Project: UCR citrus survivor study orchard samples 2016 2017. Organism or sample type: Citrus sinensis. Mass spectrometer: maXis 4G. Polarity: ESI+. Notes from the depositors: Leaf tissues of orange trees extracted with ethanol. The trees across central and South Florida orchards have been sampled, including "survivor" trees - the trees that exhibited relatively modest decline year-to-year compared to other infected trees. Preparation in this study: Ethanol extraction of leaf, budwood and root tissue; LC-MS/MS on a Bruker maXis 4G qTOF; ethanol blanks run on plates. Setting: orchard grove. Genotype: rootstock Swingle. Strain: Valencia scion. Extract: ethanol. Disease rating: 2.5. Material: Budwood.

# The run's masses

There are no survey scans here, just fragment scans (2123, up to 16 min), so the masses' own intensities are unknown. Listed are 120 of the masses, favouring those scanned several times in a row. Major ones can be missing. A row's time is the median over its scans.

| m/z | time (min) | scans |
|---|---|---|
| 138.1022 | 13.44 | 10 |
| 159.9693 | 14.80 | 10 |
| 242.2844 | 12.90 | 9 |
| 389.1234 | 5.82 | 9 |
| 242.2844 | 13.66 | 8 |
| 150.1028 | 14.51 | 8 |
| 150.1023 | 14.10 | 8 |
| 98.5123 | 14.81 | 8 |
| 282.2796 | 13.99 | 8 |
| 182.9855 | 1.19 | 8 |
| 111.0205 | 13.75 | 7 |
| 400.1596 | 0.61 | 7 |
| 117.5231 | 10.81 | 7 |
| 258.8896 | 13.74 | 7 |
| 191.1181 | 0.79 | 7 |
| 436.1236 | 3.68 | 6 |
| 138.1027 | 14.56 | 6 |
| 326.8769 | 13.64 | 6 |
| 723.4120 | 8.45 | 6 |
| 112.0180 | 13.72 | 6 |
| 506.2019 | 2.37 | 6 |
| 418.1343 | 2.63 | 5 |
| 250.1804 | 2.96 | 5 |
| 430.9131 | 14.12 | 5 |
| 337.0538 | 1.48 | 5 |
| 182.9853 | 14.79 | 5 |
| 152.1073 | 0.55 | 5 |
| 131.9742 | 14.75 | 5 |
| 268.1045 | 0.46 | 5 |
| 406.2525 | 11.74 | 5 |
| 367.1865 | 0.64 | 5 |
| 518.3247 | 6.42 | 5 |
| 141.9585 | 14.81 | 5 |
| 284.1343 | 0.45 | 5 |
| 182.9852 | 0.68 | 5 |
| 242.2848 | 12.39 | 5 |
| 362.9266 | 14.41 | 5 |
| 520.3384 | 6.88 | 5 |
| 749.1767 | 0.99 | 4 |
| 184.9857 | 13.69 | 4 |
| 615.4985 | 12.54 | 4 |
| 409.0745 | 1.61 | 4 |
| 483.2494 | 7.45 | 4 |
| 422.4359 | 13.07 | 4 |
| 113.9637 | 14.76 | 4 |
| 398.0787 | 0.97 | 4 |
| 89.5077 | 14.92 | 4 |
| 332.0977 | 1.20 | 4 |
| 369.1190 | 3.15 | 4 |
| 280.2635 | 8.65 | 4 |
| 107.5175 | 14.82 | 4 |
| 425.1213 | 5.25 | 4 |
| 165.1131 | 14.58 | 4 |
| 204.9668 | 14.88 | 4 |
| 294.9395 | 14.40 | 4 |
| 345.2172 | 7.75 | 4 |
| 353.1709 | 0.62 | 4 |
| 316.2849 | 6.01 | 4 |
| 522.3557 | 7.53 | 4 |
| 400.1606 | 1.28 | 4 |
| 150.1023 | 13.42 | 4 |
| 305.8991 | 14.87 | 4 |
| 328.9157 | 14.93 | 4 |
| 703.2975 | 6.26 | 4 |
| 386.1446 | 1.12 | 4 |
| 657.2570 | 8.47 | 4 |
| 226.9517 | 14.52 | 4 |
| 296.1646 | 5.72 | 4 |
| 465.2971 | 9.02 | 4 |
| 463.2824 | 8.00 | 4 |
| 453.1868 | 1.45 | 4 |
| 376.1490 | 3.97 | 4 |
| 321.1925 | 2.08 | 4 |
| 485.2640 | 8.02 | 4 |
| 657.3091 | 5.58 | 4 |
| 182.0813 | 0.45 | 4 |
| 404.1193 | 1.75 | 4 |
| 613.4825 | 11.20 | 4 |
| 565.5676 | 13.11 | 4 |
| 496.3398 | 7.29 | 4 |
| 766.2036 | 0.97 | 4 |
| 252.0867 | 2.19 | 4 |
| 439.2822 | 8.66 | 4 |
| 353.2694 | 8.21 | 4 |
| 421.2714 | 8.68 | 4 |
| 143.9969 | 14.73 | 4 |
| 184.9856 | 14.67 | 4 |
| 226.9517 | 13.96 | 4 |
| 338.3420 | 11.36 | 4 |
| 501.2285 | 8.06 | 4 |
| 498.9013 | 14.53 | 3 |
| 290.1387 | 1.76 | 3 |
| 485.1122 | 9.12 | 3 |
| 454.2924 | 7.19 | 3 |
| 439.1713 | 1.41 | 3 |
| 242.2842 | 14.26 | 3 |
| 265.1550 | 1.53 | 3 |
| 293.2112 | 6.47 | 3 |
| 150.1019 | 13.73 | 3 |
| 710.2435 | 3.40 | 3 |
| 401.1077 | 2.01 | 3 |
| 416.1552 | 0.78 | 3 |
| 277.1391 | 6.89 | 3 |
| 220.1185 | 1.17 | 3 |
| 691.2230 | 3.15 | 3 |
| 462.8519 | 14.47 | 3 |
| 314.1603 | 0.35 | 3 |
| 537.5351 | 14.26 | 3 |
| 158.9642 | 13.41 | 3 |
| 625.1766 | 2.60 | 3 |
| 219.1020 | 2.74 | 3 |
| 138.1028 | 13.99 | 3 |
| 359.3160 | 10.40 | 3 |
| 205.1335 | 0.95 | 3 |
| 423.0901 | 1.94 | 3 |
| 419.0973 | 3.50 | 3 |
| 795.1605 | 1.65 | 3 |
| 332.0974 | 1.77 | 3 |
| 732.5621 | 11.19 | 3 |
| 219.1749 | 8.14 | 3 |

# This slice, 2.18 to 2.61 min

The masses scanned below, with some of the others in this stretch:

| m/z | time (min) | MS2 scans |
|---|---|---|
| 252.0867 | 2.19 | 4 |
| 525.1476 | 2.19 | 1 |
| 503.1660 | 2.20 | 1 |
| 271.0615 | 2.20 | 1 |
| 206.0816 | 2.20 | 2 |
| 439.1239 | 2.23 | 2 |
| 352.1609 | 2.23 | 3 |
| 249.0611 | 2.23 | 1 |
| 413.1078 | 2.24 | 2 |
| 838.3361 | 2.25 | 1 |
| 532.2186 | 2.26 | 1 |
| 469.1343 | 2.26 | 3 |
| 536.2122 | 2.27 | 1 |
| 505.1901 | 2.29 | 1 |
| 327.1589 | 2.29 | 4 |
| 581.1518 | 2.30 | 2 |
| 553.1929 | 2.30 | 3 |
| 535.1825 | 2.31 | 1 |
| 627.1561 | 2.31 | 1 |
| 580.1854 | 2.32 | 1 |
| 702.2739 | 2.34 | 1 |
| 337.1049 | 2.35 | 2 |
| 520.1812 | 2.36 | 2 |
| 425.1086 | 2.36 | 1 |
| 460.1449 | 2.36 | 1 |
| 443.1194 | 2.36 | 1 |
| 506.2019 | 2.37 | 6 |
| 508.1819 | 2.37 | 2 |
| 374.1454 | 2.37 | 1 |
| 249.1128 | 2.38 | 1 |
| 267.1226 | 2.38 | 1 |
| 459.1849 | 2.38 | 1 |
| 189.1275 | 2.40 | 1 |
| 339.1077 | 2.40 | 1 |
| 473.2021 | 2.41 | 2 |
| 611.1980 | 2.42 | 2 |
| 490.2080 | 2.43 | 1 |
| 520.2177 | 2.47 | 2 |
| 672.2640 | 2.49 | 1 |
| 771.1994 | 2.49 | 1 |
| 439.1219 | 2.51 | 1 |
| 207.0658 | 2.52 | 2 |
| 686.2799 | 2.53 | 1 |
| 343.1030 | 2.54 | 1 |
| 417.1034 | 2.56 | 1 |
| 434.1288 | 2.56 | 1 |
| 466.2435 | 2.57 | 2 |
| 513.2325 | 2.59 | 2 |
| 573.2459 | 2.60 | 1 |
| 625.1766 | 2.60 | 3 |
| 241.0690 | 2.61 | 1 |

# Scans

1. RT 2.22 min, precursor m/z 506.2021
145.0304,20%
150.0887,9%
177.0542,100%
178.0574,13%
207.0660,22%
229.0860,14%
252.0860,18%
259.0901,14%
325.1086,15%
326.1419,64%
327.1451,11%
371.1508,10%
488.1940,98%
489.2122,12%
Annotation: Ion C25H32NO10+, likely [M+H]+ of C25H31NO10; structure open. Confidence 0.94.
Assigned peaks: 177.0542 = C10H9O3+; 207.0660 = C11H11O4+; 229.0860 = C14H13O3+; 252.0860 = C12H14NO5+; 325.1086 = C19H17O5+; 326.1419 = C19H20NO4+; 371.1508 = C21H23O6+; 488.1940 = C25H30NO9+ (loss of H2O)

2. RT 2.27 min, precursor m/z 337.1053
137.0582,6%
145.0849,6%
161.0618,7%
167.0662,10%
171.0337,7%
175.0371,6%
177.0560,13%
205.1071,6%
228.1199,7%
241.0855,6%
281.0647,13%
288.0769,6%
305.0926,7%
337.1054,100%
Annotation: Not annotated.

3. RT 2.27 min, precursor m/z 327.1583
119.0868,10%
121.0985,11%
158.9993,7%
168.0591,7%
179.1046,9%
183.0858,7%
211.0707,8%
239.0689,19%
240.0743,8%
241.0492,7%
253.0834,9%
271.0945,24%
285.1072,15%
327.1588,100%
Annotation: Neutral losses: C4H8 to 271.0945. Small ions: 119.0868 C9H11+.

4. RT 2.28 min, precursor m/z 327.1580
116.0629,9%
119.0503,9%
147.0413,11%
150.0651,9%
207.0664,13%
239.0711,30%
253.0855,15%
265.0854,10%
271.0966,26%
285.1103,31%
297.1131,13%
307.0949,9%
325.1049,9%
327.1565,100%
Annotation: Ion C20H23O4+, likely [M+H]+ of C20H22O4; structure open. Confidence 0.72.
Possible structures for C20H22O4 [M+H]+ (probability): Dentatin, C=CC(C)(C)c1c2c(c(OC)c3ccc(=O)oc13)C=CC(C)(C)O2, p=0.24; something else, p=0.76
Assigned peaks: 119.0503 = C8H7O+; 207.0664 = C11H11O4+; 239.0711 = C15H11O3+ (loss of C5H12O); 253.0855 = C16H13O3+ (loss of C4H10O); 265.0854 = C17H13O3+; 271.0966 = C16H15O4+ (loss of C4H8); 285.1103 = C17H17O4+ (loss of C3H6); 297.1131 = C18H17O4+ (loss of C2H6); 327.1565 = precursor

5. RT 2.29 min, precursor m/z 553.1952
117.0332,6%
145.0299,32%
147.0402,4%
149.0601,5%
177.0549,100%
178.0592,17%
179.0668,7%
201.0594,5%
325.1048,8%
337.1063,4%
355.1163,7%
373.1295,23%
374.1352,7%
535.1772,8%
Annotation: Ion C26H33O13+, likely [M+H]+ of C26H32O13; structure open. Confidence 0.92.
Assigned peaks: 117.0332 = C8H5O+; 145.0299 = C9H5O2+; 149.0601 = C9H9O2+; 177.0549 = C10H9O3+; 201.0594 = C5H13O8+; 325.1048 = C19H17O5+; 355.1163 = C20H19O6+; 373.1295 = C20H21O7+; 535.1772 = C26H31O12+ (loss of H2O)

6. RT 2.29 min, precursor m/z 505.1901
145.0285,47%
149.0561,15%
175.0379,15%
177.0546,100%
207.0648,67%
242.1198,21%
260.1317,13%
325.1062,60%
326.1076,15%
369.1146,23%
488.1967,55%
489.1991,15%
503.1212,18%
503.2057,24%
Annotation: Ion C22H33O13+, likely [M+H]+ of C22H32O13; structure open. A better scan would help confirm this. Confidence 0.75.
Possible structures for C22H32O13 [M+H]+ (probability): COc1cc(C=CC(=O)OCC2OC(OCC(C)(O)C(O)CO)C(O)C(O)C2O)cc(OC)c1O, p=0.15; COc1cc(C=CC(=O)OCC2OC(OCC(O)C(C)(O)CO)C(O)C(O)C2O)cc(OC)c1O, p=0.09; something else, p=0.76
Assigned peaks: 145.0285 = C9H5O2+; 175.0379 = C10H7O3+; 177.0546 = C10H9O3+; 207.0648 = C11H11O4+; 325.1062 = C19H17O5+

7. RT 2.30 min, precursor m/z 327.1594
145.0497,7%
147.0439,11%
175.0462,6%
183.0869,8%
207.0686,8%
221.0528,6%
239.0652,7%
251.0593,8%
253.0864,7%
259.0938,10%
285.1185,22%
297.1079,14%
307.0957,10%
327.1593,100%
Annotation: Tentative composition C20H23O4+.

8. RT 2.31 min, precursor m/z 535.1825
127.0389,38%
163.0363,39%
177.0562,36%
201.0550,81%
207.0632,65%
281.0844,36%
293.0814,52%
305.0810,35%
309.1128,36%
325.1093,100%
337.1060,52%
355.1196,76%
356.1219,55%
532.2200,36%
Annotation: Neutral losses: C6H12O6 to 355.1196.

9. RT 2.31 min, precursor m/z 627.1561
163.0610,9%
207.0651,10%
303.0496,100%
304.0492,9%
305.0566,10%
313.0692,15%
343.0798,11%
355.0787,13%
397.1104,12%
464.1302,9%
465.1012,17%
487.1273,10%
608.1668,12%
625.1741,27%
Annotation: Ion C27H31O17+, likely [M+H]+ of C27H30O17; structure open. Confidence 0.84.
Possible structures for C27H30O17 [M+H]+ (probability): Quercetin 3-O-sophoroside, O=c1c(OC2OC(CO)C(O)C(O)C2OC2OC(CO)C(O)C(O)C2O)c(-c2ccc(O)c(O)c2)oc2cc(O)cc(O)c12, p=0.06; q-Gal-glu, O=c1c(OC2OC(CO)C(O)C(O)C2O)c(-c2ccc(O)c(O)c2)oc2cc(OC3OC(CO)C(O)C(O)C3O)cc(O)c12, p=0.03; Quercetin 3-gentiobioside, O=c1c(OC2OC(COC3OC(CO)C(O)C(O)C3O)C(O)C(O)C2O)c(-c2ccc(O)c(O)c2)oc2cc(O)cc(O)c12, p=0.03; something else, p=0.88
Assigned peaks: 163.0610 = C6H11O5+; 207.0651 = C11H11O4+; 303.0496 = C15H11O7+; 313.0692 = C17H13O6+; 343.0798 = C18H15O7+; 355.0787 = C19H15O7+; 465.1012 = C21H21O12+

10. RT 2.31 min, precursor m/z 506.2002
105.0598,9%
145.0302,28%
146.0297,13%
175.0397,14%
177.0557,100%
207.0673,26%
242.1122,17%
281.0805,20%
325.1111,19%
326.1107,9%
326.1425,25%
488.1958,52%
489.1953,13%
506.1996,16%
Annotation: Tentative composition C25H32NO10+. A better scan would help confirm this. Confidence 0.79.
Assigned peaks: 175.0397 = C10H7O3+; 177.0557 = C10H9O3+; 207.0673 = C11H11O4+; 281.0805 = C17H13O4+; 326.1107 = C11H20NO10+; 326.1425 = C12H24NO9+; 488.1958 = C25H30NO9+ (loss of H2O); 506.1996 = precursor

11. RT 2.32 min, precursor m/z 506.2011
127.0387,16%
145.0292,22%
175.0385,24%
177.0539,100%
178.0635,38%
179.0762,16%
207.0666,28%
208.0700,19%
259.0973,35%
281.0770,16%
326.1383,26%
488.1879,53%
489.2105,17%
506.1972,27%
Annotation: Tentative composition C25H32NO10+. A better scan would help confirm this. Confidence 0.80.
Assigned peaks: 127.0387 = C6H7O3+; 145.0292 = C9H5O2+; 175.0385 = C10H7O3+; 177.0539 = C10H9O3+; 207.0666 = C11H11O4+; 259.0973 = C15H15O4+; 326.1383 = C19H20NO4+; 506.1972 = precursor

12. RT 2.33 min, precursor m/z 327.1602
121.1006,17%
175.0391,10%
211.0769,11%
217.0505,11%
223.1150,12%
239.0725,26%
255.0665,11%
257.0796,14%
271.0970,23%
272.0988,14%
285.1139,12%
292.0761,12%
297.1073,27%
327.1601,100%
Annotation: Tentative composition C20H23O4+.

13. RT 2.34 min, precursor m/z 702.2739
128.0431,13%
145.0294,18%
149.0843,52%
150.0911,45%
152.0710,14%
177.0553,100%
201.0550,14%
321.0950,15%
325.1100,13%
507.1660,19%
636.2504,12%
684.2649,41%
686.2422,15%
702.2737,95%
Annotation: Neutral losses: H2O to 684.2649. Ranked ion formulas (unconfirmed): C33H45NNaO14+ 0.24.

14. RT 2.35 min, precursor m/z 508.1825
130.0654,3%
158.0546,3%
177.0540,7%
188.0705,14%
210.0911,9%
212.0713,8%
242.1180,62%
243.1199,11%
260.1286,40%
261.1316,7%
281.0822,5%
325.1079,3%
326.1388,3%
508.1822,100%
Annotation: Ion C24H30NO11+, likely [M+H]+ of C24H29NO11; structure open. Confidence 0.91. Class: Quinolines and derivatives.
Assigned peaks: 130.0654 = C9H8N+; 177.0540 = C10H9O3+; 188.0705 = C11H10NO2+; 210.0911 = C14H12NO+; 212.0713 = C13H10NO2+; 242.1180 = C15H16NO2+; 260.1286 = C15H18NO3+; 281.0822 = C17H13O4+; 325.1079 = C19H17O5+; 326.1388 = C19H20NO4+; 508.1822 = precursor

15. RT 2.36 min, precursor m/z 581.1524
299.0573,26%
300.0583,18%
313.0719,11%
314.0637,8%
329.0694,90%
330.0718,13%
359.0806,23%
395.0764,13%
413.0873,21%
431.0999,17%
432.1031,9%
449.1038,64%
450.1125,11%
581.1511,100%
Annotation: Ion formula C26H29O15+; adduct and structure open. Confidence 1.00.
Assigned peaks: 299.0573 = C16H11O6+; 313.0719 = C17H13O6+; 329.0694 = C10H17O12+; 359.0806 = C11H19O13+; 413.0873 = C21H17O9+; 431.0999 = C21H19O10+; 581.1511 = precursor

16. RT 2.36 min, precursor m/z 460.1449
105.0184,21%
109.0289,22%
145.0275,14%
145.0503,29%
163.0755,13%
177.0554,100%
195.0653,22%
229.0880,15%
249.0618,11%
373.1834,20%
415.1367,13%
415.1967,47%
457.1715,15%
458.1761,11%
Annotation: Ion C19H26NO12+, likely [M+NH4]+ of C19H22O12; structure open. Confidence 0.72.
Assigned peaks: 105.0184 = C3H5O4+; 109.0289 = C6H5O2+; 145.0275 = C9H5O2+; 145.0503 = C6H9O4+; 163.0755 = C10H11O2+; 177.0554 = C10H9O3+; 195.0653 = C10H11O4+; 229.0880 = C14H13O3+; 249.0618 = C9H13O8+

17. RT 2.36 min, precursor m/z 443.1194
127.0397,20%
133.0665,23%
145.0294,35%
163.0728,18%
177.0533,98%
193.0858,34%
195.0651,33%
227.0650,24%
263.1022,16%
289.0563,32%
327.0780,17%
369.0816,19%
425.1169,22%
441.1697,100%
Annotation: Tentative composition C19H23O12+. Another ion of the same compound would help confirm this. Confidence 0.78.
Assigned peaks: 127.0397 = C6H7O3+; 133.0665 = C9H9O+; 145.0294 = C9H5O2+; 177.0533 = C10H9O3+; 193.0858 = C11H13O3+; 195.0651 = C10H11O4+; 289.0563 = C11H13O9+; 369.0816 = C16H17O10+ (loss of C3H6O2)

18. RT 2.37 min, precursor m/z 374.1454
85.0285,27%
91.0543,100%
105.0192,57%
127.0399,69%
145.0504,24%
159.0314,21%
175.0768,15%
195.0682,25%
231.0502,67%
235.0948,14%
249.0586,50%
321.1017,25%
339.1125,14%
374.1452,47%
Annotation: Small ions: 91.0543 C7H7+, 85.0285 C4H5O2+.

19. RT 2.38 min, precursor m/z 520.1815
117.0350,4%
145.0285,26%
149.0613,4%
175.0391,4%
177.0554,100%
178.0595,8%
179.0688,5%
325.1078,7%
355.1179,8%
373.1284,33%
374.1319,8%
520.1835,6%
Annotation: Ion formula C25H30NO11+; adduct and structure open. Confidence 0.97. Class: Carboxylic acids and derivatives.
Assigned peaks: 145.0285 = C9H5O2+; 175.0391 = C10H7O3+; 177.0554 = C10H9O3+; 325.1078 = C19H17O5+; 355.1179 = C20H19O6+; 373.1284 = C20H21O7+; 520.1835 = precursor

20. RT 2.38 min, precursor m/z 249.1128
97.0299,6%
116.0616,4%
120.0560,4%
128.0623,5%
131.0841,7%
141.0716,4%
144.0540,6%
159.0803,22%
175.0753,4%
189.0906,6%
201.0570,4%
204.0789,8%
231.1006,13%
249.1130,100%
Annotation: Precursor ion composition C14H17O4+; no structure assigned.
Assigned peaks: 97.0299 = C5H5O2+; 141.0716 = C11H9+; 159.0803 = C11H11O+ (loss of C3H6O3); 175.0753 = C11H11O2+ (loss of C3H6O2); 189.0906 = C12H13O2+ (loss of C2H4O2); 231.1006 = C14H15O3+ (loss of H2O); 249.1130 = precursor

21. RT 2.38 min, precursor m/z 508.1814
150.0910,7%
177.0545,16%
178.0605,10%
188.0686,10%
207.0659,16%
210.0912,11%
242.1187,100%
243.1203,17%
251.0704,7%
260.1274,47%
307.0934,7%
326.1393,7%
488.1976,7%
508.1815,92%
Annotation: Ion C24H30NO11+, likely [M+H]+ of C24H29NO11; structure open. Confidence 0.85.
Assigned peaks: 150.0910 = C9H12NO+; 177.0545 = C10H9O3+; 207.0659 = C11H11O4+; 210.0912 = C14H12NO+; 242.1187 = C15H16NO2+; 251.0704 = C16H11O3+; 260.1274 = C15H18NO3+; 326.1393 = C19H20NO4+; 508.1815 = precursor

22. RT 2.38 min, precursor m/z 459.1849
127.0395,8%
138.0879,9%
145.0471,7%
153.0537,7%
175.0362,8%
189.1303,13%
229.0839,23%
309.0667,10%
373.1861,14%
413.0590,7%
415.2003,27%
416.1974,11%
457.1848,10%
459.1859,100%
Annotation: Neutral losses: C3H2O3 to 373.1861.

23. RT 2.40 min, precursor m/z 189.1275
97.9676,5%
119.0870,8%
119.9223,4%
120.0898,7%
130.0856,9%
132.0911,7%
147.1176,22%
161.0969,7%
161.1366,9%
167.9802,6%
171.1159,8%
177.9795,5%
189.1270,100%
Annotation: Ion C13H17O+, likely [M+H]+ of C13H16O; structure open.

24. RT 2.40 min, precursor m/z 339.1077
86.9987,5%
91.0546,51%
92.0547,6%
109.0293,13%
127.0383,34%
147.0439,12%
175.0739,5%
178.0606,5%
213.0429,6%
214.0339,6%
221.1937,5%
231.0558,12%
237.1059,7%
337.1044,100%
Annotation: Tentative composition C16H19O8+.

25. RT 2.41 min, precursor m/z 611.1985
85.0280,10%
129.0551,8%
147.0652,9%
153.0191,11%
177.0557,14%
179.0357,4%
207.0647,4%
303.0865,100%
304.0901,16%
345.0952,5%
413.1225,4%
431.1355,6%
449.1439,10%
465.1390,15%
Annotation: Putatively Hesperidin (C28H34O15, [M+H]+): COc1ccc(C2CC(=O)c3c(O)cc(OC4OC(COC5OC(C)C(O)C(O)C5O)C(O)C(O)C4O)cc3O2)cc1O The spectrum does not separate it from 7-[(2-O-alpha-L-Rhamnopyranosyl-beta-D-glucopyranosyl)oxy]-4',5-dihydroxy-3'-methoxyflavanone (COc1cc(C2CC(=O)c3c(O)cc(OC4OC(CO)C(O)C(O)C4OC4OC(C)C(O)C(O)C4O)cc3O2)ccc1O). Class: Phenylpropanoids and polyketides > Flavonoids.
Assigned peaks: 85.0280 = C4H5O2+; 129.0551 = C6H9O3+; 147.0652 = C6H11O4+; 153.0191 = C7H5O4+; 177.0557 = C10H9O3+; 179.0357 = C9H7O4+; 303.0865 = C16H15O6+; 345.0952 = C18H17O7+; 413.1225 = C22H21O8+; 431.1355 = C22H23O9+; 449.1439 = C22H25O10+; 465.1390 = C22H25O11+

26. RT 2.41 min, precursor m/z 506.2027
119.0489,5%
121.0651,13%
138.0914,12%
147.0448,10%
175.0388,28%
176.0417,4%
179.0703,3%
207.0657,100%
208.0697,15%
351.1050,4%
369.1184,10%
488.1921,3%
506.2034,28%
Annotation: Ion C25H32NO10+, likely [M+H]+ of C25H31NO10; structure open. Confidence 0.98.
Possible structures for C25H31NO10 [M+H]+ (probability): COc1cc(C=CC(=O)OCC2OC(Oc3ccc(CCN)cc3)C(O)C(O)C2O)cc(OC)c1O (in silico), p=0.19; something else, p=0.81
Assigned peaks: 119.0489 = C8H7O+; 121.0651 = C8H9O+; 138.0914 = C8H12NO+; 147.0448 = C9H7O2+; 175.0388 = C10H7O3+; 207.0657 = C11H11O4+; 369.1184 = C17H21O9+; 506.2034 = precursor

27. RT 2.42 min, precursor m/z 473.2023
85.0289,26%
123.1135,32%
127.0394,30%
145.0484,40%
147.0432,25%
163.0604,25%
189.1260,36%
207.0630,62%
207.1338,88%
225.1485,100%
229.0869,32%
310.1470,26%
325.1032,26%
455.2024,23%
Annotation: Ion formula C22H33O11+; adduct and structure open. A better scan would help confirm this. Some main peaks are unassigned, so the spectrum may be mixed.

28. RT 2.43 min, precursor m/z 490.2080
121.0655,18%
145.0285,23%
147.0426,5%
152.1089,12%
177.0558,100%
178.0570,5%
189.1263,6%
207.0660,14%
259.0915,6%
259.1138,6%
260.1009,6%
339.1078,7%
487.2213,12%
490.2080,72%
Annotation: Tentative composition C25H32NO9+. Confidence 0.83.
Assigned peaks: 121.0655 = C8H9O+; 145.0285 = C9H5O2+; 177.0558 = C10H9O3+; 189.1263 = C13H17O+; 207.0660 = C11H11O4+; 259.1138 = C19H15O+; 339.1078 = C16H19O8+; 490.2080 = precursor

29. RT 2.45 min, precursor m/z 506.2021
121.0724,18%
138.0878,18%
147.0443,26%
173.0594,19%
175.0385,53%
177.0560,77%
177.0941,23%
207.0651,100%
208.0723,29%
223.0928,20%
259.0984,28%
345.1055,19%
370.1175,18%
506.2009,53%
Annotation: Tentative composition C25H32NO10+. A better scan would help confirm this. Confidence 0.81.
Assigned peaks: 147.0443 = C9H7O2+; 173.0594 = C11H9O2+; 175.0385 = C10H7O3+; 177.0560 = C10H9O3+; 207.0651 = C11H11O4+; 259.0984 = C15H15O4+; 506.2009 = precursor

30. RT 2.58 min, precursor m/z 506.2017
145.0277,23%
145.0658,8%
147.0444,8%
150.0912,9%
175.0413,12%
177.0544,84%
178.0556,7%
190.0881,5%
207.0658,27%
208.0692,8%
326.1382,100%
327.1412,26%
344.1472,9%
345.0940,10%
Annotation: Tentative composition C25H32NO10+. Confidence 0.82.
Assigned peaks: 145.0277 = C9H5O2+; 145.0658 = C10H9O+; 147.0444 = C9H7O2+; 150.0912 = C9H12NO+; 177.0544 = C10H9O3+; 190.0881 = C11H12NO2+; 207.0658 = C11H11O4+; 326.1382 = C19H20NO4+

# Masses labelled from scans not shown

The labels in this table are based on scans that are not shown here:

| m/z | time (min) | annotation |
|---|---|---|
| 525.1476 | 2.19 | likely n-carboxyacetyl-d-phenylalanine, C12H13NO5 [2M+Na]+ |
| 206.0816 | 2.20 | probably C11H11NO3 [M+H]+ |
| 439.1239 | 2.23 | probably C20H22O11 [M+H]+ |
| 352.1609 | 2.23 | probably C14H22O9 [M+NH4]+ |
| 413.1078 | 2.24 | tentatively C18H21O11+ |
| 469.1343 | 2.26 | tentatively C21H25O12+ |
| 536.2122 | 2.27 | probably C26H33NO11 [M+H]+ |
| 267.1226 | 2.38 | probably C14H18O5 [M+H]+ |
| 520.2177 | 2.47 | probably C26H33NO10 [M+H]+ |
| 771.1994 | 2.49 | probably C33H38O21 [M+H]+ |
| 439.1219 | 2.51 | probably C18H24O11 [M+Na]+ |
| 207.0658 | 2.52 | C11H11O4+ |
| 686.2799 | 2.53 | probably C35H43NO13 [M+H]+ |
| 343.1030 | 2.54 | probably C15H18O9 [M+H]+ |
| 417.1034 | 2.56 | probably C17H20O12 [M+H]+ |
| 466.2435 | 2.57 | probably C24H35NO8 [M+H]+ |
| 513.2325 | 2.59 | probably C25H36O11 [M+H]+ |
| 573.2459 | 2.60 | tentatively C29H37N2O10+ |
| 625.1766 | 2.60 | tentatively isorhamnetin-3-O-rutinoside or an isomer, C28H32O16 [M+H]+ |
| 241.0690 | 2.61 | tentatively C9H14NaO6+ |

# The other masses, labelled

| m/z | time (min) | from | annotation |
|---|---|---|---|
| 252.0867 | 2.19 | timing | probably [M+H]+ of the molecule that gives 525.1476 (likely n-carboxyacetyl-d-phenylalanine) |
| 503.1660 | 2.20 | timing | probably [2M+H]+ of the molecule that gives 525.1476 (likely n-carboxyacetyl-d-phenylalanine) |
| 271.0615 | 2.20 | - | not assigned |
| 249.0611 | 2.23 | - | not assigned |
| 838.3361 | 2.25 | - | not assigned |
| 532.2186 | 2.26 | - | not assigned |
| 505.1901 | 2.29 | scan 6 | probably C22H32O13 [M+H]+ |
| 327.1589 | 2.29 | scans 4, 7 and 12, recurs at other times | probably C20H22O4 [M+H]+ (perhaps background, or a peak's tail) |
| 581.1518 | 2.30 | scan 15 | C26H29O15+ |
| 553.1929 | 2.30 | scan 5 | probably C26H32O13 [M+H]+ |
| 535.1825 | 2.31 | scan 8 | not assigned |
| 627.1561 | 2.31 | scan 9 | probably C27H30O17 [M+H]+ |
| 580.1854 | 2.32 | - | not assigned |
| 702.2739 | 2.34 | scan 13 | not assigned |
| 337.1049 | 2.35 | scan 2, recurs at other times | not assigned (perhaps background, or a peak's tail) |
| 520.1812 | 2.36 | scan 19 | C25H30NO11+ |
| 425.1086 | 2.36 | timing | probably [M+H-H2O]+ of the molecule that gives 460.1449 (C19H22O12) |
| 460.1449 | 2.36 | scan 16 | probably C19H22O12 [M+NH4]+ |
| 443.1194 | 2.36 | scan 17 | tentatively C19H23O12+ |
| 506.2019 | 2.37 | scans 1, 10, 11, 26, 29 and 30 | probably C25H31NO10 [M+H]+ |
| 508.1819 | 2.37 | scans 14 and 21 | probably C24H29NO11 [M+H]+ |
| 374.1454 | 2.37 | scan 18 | not assigned |
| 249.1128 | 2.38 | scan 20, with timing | probably [M+H-H2O]+ of the molecule that gives 267.1226 (C14H18O5) |
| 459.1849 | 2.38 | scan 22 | not assigned |
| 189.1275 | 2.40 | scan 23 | probably C13H16O [M+H]+ |
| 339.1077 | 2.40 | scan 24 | tentatively C16H19O8+ |
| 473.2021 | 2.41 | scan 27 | probably C22H33O11+ (the spectrum may be mixed) |
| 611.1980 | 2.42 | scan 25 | putatively Hesperidin or an isomer, C28H34O15 [M+H]+ |
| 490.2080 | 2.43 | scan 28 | tentatively C25H32NO9+ |
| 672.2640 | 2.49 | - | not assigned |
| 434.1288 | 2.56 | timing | probably [M+NH4]+ of the molecule that gives 417.1034 (C17H20O12) |

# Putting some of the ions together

- At 2.19 min, 3 masses probably come from one molecule, likely n-carboxyacetyl-d-phenylalanine (C12H13NO5): 525.1476 [2M+Na]+, 252.0867 [M+H]+ and 503.1660 [2M+H]+.
- At 2.36 min, 2 masses probably come from one molecule, C19H22O12: 460.1449 [M+NH4]+ and 425.1086 [M+H-H2O]+.
- At 2.38 min, 2 masses probably come from one molecule, C14H18O5: 267.1226 [M+H]+ and 249.1128 [M+H-H2O]+.
- At 2.56 min, 2 masses probably come from one molecule, C17H20O12: 417.1034 [M+H]+ and 434.1288 [M+NH4]+.